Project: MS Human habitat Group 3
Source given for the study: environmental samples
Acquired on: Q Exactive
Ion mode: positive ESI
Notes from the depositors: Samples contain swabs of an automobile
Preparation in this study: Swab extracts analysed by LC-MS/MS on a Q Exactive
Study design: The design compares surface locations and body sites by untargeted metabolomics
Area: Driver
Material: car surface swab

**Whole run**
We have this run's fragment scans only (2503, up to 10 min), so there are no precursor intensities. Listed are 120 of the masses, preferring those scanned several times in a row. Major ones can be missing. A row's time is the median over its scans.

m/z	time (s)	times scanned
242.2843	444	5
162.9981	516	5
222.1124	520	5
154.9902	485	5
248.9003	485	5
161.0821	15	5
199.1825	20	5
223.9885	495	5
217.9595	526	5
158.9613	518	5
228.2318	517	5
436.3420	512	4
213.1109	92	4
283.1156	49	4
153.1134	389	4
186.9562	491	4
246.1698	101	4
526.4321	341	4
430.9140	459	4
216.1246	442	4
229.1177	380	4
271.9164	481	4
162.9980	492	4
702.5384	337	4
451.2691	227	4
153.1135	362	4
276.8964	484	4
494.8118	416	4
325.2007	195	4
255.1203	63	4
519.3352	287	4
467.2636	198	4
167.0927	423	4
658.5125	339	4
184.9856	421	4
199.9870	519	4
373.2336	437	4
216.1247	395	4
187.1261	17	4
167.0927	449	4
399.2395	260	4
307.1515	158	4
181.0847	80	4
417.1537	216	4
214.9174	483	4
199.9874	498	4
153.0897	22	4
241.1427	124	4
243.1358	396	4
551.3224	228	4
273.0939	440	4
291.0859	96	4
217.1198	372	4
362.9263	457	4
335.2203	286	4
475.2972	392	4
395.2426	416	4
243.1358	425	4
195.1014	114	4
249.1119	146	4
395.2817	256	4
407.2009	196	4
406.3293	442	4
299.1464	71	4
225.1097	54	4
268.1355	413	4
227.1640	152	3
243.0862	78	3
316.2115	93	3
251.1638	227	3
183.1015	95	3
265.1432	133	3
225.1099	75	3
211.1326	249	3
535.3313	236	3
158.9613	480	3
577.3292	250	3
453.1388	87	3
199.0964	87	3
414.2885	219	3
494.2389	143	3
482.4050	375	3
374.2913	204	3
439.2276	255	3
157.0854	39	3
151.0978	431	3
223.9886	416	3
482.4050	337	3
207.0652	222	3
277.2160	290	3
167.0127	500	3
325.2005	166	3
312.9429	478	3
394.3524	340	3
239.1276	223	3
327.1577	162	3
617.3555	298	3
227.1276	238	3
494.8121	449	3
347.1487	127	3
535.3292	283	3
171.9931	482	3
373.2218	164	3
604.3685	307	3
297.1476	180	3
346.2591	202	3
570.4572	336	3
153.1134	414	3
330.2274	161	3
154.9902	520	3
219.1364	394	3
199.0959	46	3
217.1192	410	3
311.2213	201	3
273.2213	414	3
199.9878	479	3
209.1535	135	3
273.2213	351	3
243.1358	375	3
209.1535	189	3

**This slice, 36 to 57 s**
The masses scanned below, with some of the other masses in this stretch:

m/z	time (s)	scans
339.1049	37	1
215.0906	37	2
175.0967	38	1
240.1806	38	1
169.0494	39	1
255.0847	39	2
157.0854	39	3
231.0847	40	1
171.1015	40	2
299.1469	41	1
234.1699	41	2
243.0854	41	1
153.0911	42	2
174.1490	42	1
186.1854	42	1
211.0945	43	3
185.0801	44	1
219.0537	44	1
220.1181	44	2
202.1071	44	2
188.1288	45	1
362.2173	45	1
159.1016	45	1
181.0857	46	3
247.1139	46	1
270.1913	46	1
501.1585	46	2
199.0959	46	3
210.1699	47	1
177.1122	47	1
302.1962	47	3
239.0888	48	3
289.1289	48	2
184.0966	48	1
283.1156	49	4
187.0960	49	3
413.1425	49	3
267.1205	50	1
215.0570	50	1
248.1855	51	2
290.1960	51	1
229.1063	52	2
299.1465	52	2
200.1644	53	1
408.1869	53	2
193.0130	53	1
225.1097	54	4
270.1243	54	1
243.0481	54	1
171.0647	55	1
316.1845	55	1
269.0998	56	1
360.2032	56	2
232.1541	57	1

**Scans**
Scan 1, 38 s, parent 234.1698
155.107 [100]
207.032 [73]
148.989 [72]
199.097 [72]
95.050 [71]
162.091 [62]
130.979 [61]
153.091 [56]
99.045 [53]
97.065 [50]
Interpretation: Likely formula C11H20O4 ([M+NH4]+, ion C11H24NO4+). Some main peaks are unassigned, so the spectrum may be mixed.

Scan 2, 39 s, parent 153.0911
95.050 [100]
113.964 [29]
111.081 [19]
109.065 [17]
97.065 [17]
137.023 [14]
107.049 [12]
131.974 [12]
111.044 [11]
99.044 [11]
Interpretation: Composition C9H13O2+; not identified further. Confidence 1.00.
Fragment ions:
  95.050 = C6H7O+ (loss of C3H6O)
  97.065 = C6H9O+ (loss of C3H4O)
  99.044 = C5H7O2+ (loss of C4H6)
  107.049 = C7H7O+ (loss of C2H6O)
  109.065 = C7H9O+ (loss of C2H4O)
  111.044 = C6H7O2+ (loss of C3H6)
  111.081 = C7H11O+ (loss of C2H2O)

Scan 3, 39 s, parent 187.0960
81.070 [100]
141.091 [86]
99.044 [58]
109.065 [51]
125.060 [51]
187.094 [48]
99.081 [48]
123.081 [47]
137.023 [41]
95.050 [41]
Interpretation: Composition C9H15O4+; not identified further. Confidence 0.99.
Fragment ions:
  81.070 = C6H9+ (loss of C3H6O4)
  95.050 = C6H7O+ (loss of C3H8O3)
  99.044 = C5H7O2+ (loss of C4H8O2)
  99.081 = C6H11O+ (loss of C3H4O3)
  109.065 = C7H9O+ (loss of C2H6O3)
  125.060 = C7H9O2+ (loss of C2H6O2)
  141.091 = C8H13O2+ (loss of CH2O2)

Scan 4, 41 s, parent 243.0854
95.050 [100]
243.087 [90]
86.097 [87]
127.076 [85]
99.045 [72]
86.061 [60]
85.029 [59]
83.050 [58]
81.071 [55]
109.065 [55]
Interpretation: Fragments with one fitting formula: 127.076 C7H11O2+, 109.065 C7H9O+, 99.045 C5H7O2+, 95.050 C6H7O+, 86.061 C4H8NO+, 85.029 C4H5O2+, 83.050 C5H7O+. No confident formula. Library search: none.

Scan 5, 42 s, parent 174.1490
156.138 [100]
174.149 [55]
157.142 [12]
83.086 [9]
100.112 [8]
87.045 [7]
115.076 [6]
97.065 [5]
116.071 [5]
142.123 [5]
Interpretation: Composition C9H20NO2+; not identified further. Confidence 1.00.
Fragment ions:
  83.086 = C6H11+ (loss of C3H9NO2)
  87.045 = C4H7O2+ (loss of C5H13N)
  97.065 = C6H9O+
  115.076 = C6H11O2+ (loss of C3H9N)
  156.138 = C9H18NO+ (loss of H2O)
  174.149 = C9H20NO2+ (precursor)

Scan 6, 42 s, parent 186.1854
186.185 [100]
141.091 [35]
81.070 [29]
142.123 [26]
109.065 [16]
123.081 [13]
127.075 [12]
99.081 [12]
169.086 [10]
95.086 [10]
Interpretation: Composition C11H24NO+; not identified further. This scan alone may not settle the call.

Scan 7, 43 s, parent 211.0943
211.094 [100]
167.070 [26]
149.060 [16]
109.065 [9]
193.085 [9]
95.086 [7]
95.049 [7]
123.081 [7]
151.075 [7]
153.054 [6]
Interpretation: Ion formula probably C9H16NaO4+. This scan alone may not settle the call.

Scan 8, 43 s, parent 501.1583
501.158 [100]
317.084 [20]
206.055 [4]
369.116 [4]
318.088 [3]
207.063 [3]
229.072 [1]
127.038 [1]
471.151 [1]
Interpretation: [M+Na]+ of C20H30O13; a weak lead is COc1cc(OC)c(OC2OC(COC3OCC(O)(CO)C3O)C(O)C(O)C2O)c(OC)c1 or something close to it. Confidence 0.51.
Fragment ions:
  206.055 = C9H11NaO4+•
  207.063 = C9H12NaO4+
  317.084 = C11H18NaO9+ (loss of C9H12O4)
  369.116 = C15H22NaO9+ (loss of C5H8O4)
  501.158 = C20H30NaO13+ (precursor)

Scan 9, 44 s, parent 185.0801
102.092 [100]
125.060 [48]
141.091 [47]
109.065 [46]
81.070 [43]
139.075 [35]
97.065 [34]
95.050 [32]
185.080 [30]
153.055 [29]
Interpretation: Likely formula C9H12O4 ([M+H]+, ion C9H13O4+). Confidence 0.78.
Fragment ions:
  81.070 = C6H9+ (loss of C3H4O4)
  95.050 = C6H7O+ (loss of C3H6O3)
  97.065 = C6H9O+ (loss of C3H4O3)
  109.065 = C7H9O+ (loss of C2H4O3)
  125.060 = C7H9O2+ (loss of C2H4O2)
  139.075 = C8H11O2+ (loss of CH2O2)
  141.091 = C8H13O2+ (loss of CO2)
  153.055 = C8H9O3+ (loss of CH4O)
  185.080 = C9H13O4+ (precursor)
Chance of each structure for C9H12O4 [M+H]+:
  Vanylglycol, COc1cc(C(O)CO)ccc1O (15%)
  not listed (85%)

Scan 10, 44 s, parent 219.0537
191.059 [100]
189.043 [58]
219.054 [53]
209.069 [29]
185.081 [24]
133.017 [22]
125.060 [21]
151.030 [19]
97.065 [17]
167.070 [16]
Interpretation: Precursor loses CO to 191.059, CH2O to 189.043. Fragments with one fitting formula: 125.060 C7H9O2+, 97.065 C6H9O+. No confident formula. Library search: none.

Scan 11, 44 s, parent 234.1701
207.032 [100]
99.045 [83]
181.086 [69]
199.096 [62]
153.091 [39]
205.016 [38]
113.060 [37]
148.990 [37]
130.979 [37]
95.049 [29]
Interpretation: Likely formula C11H20O4 ([M+NH4]+, ion C11H24NO4+). Some main peaks are unassigned, so the spectrum may be mixed.

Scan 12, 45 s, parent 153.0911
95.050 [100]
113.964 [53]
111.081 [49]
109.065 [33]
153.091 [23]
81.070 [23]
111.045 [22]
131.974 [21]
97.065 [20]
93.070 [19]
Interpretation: Composition C9H13O2+; not identified further. Confidence 1.00.
Fragment ions:
  81.070 = C6H9+ (loss of C3H4O2)
  93.070 = C7H9+ (loss of C2H4O2)
  95.050 = C6H7O+ (loss of C3H6O)
  97.065 = C6H9O+ (loss of C3H4O)
  109.065 = C7H9O+ (loss of C2H4O)
  111.045 = C6H7O2+ (loss of C3H6)
  111.081 = C7H11O+ (loss of C2H2O)
  153.091 = C9H13O2+ (precursor)

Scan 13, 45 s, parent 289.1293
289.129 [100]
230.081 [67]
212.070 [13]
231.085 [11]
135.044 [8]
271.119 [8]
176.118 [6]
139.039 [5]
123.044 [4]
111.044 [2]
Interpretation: Composition C14H17N4O3+; not identified further. Confidence 0.93.
Fragment ions:
  123.044 = C7H7O2+ (loss of C7H10N4O)
  135.044 = C8H7O2+ (loss of C6H10N4O)
  139.039 = C7H7O3+ (loss of C7H10N4)
  176.118 = C10H14N3+ (loss of C4H3NO3)
  212.070 = C13H10NO2+ (loss of CH7N3O)
  230.081 = C13H12NO3+ (loss of CH5N3)
  271.119 = C14H15N4O2+ (loss of H2O)
  289.129 = C14H17N4O3+ (precursor)

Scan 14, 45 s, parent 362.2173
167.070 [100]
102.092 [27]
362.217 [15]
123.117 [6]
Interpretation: Precursor ion composition C17H32NO7+; no structure assigned.
Fragment ions:
  123.117 = C9H15+
  167.070 = C9H11O3+
  362.217 = C17H32NO7+ (precursor)

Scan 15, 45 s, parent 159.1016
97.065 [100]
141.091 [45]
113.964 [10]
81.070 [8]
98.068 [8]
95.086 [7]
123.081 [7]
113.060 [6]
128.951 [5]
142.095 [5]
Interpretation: Likely formula C8H14O3 ([M+H]+, ion C8H15O3+). Confidence 0.91.
Fragment ions:
  81.070 = C6H9+ (loss of C2H6O3)
  95.086 = C7H11+ (loss of CH2O2 + H2O)
  97.065 = C6H9O+ (loss of C2H6O2)
  113.060 = C6H9O2+ (loss of C2H6O)
  141.091 = C8H13O2+ (loss of H2O)

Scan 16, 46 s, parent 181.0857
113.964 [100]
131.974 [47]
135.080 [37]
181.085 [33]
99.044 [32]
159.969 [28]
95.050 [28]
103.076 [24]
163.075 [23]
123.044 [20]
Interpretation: Ion formula probably C10H13O3+. Confidence 0.67.
Fragment ions:
  95.050 = C6H7O+ (loss of C4H6O2)
  99.044 = C5H7O2+ (loss of C5H6O)
  123.044 = C7H7O2+ (loss of C3H6O)
  163.075 = C10H11O2+ (loss of H2O)
  181.085 = C10H13O3+ (precursor)

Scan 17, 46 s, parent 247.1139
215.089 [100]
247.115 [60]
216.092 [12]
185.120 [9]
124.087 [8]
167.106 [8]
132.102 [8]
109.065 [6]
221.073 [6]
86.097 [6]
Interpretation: Precursor loses CH4O to 215.089. Fragments with one fitting formula: 109.065 C7H9O+. No confident formula. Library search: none.

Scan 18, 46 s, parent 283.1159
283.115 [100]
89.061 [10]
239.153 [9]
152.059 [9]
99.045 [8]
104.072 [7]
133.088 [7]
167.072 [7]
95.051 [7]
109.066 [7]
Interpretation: No confident formula. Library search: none.

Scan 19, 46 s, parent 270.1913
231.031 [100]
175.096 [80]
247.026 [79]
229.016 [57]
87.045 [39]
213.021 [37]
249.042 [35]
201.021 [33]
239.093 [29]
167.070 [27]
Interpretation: Ion formula probably C11H28NO6+. This scan alone may not settle the call. Some main peaks are unassigned, so the spectrum may be mixed.

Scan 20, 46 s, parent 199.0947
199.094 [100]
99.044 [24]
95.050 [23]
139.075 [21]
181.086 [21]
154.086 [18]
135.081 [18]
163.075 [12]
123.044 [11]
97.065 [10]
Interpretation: Fragments with one fitting formula: 123.044 C7H7O2+. No confident formula. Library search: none.

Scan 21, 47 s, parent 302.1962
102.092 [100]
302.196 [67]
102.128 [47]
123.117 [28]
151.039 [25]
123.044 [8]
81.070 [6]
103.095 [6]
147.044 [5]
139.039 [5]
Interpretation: [M+H]+ of C15H27NO5; best candidate, uncertain: CC1(C)CC(OC(=O)CCC(=O)O)CC(C)(C)N1CCO. Confidence 0.70.
Fragment ions:
  81.070 = C6H9+
  102.092 = C5H12NO+
  102.128 = C6H16N+
  123.044 = C7H7O2+
  123.117 = C9H15+ (loss of C6H13NO5)
  139.039 = C7H7O3+
  147.044 = C9H7O2+
  151.039 = C8H7O3+
  302.196 = C15H28NO5+ (precursor)
Chance of each structure for C15H27NO5 [M+H]+:
  CC1(C)CC(OC(=O)CCC(=O)O)CC(C)(C)N1CCO (70%)
  not listed (30%)

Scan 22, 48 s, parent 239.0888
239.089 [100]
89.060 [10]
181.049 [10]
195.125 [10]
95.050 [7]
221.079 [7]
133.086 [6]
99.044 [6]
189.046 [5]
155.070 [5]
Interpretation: Composition C10H16NaO5+; not identified further. This ion alone may not settle the call.

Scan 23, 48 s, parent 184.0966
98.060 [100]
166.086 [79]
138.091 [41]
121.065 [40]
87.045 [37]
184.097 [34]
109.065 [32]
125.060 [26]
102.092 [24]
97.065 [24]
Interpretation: Composition C9H14NO3+; not identified further. Confidence 1.00.
Fragment ions:
  87.045 = C4H7O2+ (loss of C5H7NO)
  97.065 = C6H9O+ (loss of C3H5NO2)
  98.060 = C5H8NO+ (loss of C4H6O2)
  102.092 = C5H12NO+ (loss of C4H2O2)
  109.065 = C7H9O+ (loss of C2H5NO2)
  121.065 = C8H9O+ (loss of CH5NO2)
  125.060 = C7H9O2+ (loss of C2H5NO)
  138.091 = C8H12NO+ (loss of CH2O2)
  166.086 = C9H12NO2+ (loss of H2O)
  184.097 = C9H14NO3+ (precursor)

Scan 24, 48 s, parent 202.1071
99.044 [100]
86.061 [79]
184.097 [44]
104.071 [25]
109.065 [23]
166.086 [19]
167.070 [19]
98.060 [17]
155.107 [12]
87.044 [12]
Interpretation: Composition C9H16NO4+; not identified further. Possibly formed in the source. Confidence 1.00.
Fragment ions:
  86.061 = C4H8NO+ (loss of C5H8O3)
  87.044 = C4H7O2+ (loss of C5H9NO2)
  98.060 = C5H8NO+ (loss of C4H8O3)
  99.044 = C5H7O2+ (loss of C4H9NO2)
  104.071 = C4H10NO2+ (loss of C5H6O2)
  109.065 = C7H9O+ (loss of C2H7NO3)
  166.086 = C9H12NO2+ (loss of 2 H2O)
  167.070 = C9H11O3+ (loss of H2O + NH3)
  184.097 = C9H14NO3+ (loss of H2O)

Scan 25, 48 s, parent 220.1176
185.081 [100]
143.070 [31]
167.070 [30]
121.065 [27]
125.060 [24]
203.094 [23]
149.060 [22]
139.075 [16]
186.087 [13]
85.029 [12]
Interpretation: Composition C9H18NO5+; not identified further. Confidence 1.00.
Fragment ions:
  85.029 = C4H5O2+ (loss of C5H13NO3)
  121.065 = C8H9O+
  125.060 = C7H9O2+
  139.075 = C8H11O2+
  143.070 = C7H11O3+ (loss of C2H7NO2)
  149.060 = C9H9O2+
  167.070 = C9H11O3+ (loss of 2 H2O + NH3)
  185.081 = C9H13O4+ (loss of H2O + NH3)

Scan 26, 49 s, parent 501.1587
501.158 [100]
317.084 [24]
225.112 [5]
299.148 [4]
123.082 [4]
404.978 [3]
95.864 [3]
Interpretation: Likely formula C20H30O13 ([M+Na]+, ion C20H30NaO13+). This scan alone may not settle the call. Confidence 0.86.
Fragment ions:
  225.112 = C12H17O4+
  299.148 = C13H24NaO6+
  317.084 = C11H18NaO9+ (loss of C9H12O4)
  501.158 = C20H30NaO13+ (precursor)

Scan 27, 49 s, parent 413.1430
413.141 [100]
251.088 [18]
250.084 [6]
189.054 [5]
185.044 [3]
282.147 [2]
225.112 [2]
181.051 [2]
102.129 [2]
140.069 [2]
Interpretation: Likely formula C17H26O10 ([M+Na]+, ion C17H26NaO10+). Confidence 0.94.
Fragment ions:
  185.044 = C8H9O5+
  189.054 = C11H9O3+
  225.112 = C12H17O4+ (loss of C5H9NaO6)
  251.088 = C11H16NaO5+ (loss of C6H10O5)
  282.147 = C15H22O5+•
  413.141 = C17H26NaO10+ (precursor)
Chance of each structure for C17H26O10 [M+Na]+:
  COc1cc(CC(O)CO)cc(OC)c1OC1OC(CO)C(O)C(O)C1O (48%)
  not listed (52%)

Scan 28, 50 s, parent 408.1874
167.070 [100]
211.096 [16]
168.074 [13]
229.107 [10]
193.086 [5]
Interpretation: Comes out with scan 27, and together they fit one molecule, C17H26O10, as [M+Na]+ there and [M+NH4]+ here. [M+NH4]+ of C17H26O10; a weak lead is COc1cc(CC(O)CO)cc(OC)c1OC1OC(CO)C(O)C(O)C1O or something close to it. Confidence 0.53.
Fragment ions:
  167.070 = C9H11O3+
  193.086 = C11H13O3+
  211.096 = C11H15O4+ (loss of C6H15NO6)
  229.107 = C11H17O5+ (loss of C6H13NO5)

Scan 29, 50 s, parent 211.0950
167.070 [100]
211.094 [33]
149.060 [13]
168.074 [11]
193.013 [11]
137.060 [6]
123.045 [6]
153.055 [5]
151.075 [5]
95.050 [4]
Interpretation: Ion formula probably C9H16NaO4+. This spectrum alone may not be enough to confirm it.

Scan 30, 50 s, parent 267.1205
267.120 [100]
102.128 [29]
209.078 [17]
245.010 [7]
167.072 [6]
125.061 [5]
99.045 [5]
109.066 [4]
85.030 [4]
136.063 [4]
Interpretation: Ion formula probably C12H20NaO5+. This scan alone may not settle the call.

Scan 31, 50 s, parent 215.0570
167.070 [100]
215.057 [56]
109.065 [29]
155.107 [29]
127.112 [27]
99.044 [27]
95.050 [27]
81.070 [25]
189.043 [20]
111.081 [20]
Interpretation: Fragments with one fitting formula: 111.081 C7H11O+, 109.065 C7H9O+, 99.044 C5H7O2+, 95.050 C6H7O+, 81.070 C6H9+. No confident formula. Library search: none.

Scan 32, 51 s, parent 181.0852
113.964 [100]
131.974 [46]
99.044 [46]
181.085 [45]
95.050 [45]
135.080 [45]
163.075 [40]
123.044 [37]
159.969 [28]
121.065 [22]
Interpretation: Ion formula probably C10H13O3+. Confidence 0.67.
Fragment ions:
  95.050 = C6H7O+ (loss of C4H6O2)
  99.044 = C5H7O2+ (loss of C5H6O)
  121.065 = C8H9O+ (loss of C2H4O2)
  123.044 = C7H7O2+ (loss of C3H6O)
  163.075 = C10H11O2+ (loss of H2O)
  181.085 = C10H13O3+ (precursor)

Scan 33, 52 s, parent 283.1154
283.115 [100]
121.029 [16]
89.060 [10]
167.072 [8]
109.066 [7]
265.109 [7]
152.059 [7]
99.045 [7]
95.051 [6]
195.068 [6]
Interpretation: Ion formula probably C12H20NaO6+. This spectrum alone may not be enough to confirm it.

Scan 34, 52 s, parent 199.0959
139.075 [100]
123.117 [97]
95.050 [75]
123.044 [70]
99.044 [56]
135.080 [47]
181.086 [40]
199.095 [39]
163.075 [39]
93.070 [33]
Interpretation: Best formula C10H14O4 as [M+H]+; not identified further.
Fragment ions:
  93.070 = C7H9+ (loss of C3H6O4)
  95.050 = C6H7O+ (loss of C4H8O3)
  99.044 = C5H7O2+ (loss of C5H8O2)
  123.044 = C7H7O2+ (loss of C3H8O2)
  139.075 = C8H11O2+ (loss of C2H4O2)
  163.075 = C10H11O2+ (loss of 2 H2O)
  181.086 = C10H13O3+ (loss of H2O)
  199.095 = C10H15O4+ (precursor)

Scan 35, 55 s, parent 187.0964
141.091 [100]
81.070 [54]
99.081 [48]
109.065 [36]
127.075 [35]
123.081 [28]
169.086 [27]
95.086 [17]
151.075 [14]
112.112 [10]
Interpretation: Likely formula C9H14O4 ([M+H]+, ion C9H15O4+). Confidence 0.95.
Fragment ions:
  81.070 = C6H9+ (loss of C3H6O4)
  95.086 = C7H11+ (loss of C2H4O4)
  99.081 = C6H11O+ (loss of C3H4O3)
  109.065 = C7H9O+ (loss of C2H6O3)
  127.075 = C7H11O2+ (loss of C2H4O2)
  141.091 = C8H13O2+ (loss of CH2O2)
  151.075 = C9H11O2+ (loss of 2 H2O)
  169.086 = C9H13O3+ (loss of H2O)

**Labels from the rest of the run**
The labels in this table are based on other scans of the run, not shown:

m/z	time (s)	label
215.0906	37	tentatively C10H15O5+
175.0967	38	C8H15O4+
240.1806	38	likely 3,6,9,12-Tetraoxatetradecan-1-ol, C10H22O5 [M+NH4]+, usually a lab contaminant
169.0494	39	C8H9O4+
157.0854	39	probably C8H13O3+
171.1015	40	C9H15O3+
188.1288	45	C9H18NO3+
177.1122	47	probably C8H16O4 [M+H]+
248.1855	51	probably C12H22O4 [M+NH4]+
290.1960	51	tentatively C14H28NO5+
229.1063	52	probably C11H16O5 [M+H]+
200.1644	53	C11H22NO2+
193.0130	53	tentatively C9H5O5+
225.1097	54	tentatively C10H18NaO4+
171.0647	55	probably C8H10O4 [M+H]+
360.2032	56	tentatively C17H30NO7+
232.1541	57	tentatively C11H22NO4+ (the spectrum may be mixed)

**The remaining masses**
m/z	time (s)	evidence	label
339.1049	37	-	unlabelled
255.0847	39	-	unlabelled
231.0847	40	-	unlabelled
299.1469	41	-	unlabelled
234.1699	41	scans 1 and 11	probably C11H20O4 [M+NH4]+ (the spectrum may be mixed)
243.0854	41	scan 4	unlabelled
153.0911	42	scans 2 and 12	C9H13O2+
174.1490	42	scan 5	C9H20NO2+
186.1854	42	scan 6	probably C11H24NO+
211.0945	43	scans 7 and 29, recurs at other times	tentatively C9H16NaO4+ (perhaps background, or a peak's tail)
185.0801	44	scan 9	probably C9H12O4 [M+H]+
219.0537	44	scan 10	unlabelled
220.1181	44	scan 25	C9H18NO5+
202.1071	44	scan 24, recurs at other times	C9H16NO4+ (perhaps background, or a peak's tail)
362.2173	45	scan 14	C17H32NO7+
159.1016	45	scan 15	probably C8H14O3 [M+H]+
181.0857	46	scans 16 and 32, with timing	probably [M+H-H2O]+ of the molecule that gives 199.0959 (C10H14O4)
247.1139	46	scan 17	unlabelled
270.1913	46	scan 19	tentatively C11H28NO6+ (the spectrum may be mixed)
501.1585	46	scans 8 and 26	tentatively COc1cc(OC)c(OC2OC(COC3OCC(O)(CO)C3O)C(O)C(O)C2O)c(OC)c1 or an isomer, C20H30O13 [M+Na]+
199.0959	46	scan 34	probably C10H14O4 [M+H]+
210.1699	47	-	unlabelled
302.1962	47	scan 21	tentatively CC1(C)CC(OC(=O)CCC(=O)O)CC(C)(C)N1CCO, C15H27NO5 [M+H]+, usually a lab contaminant
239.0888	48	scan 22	probably C10H16NaO5+
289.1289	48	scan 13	C14H17N4O3+
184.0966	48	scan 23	C9H14NO3+
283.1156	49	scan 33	tentatively C12H20NaO6+
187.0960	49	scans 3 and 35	probably C9H14O4 [M+H]+
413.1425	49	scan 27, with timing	probably [M+Na]+ of the molecule that gives 408.1869 (tentatively COc1cc(CC(O)CO)cc(OC)c1OC1OC(CO)C(O)C(O)C1O or an isomer)
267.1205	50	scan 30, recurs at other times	tentatively C12H20NaO5+ (perhaps background, or a peak's tail)
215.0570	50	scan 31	unlabelled
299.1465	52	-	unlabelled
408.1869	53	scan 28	tentatively COc1cc(CC(O)CO)cc(OC)c1OC1OC(CO)C(O)C(O)C1O or an isomer, C17H26O10 [M+NH4]+
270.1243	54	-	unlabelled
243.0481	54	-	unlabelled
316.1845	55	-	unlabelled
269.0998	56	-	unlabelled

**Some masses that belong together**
- At 46 s, 2 masses probably come from one molecule, C10H14O4: 199.0959 [M+H]+ and 181.0857 [M+H-H2O]+.
- At 53 s, 2 masses probably come from one molecule, tentatively COc1cc(CC(O)CO)cc(OC)c1OC1OC(CO)C(O)C(O)C1O or an isomer (C17H26O10): 408.1869 [M+NH4]+ and 413.1425 [M+Na]+.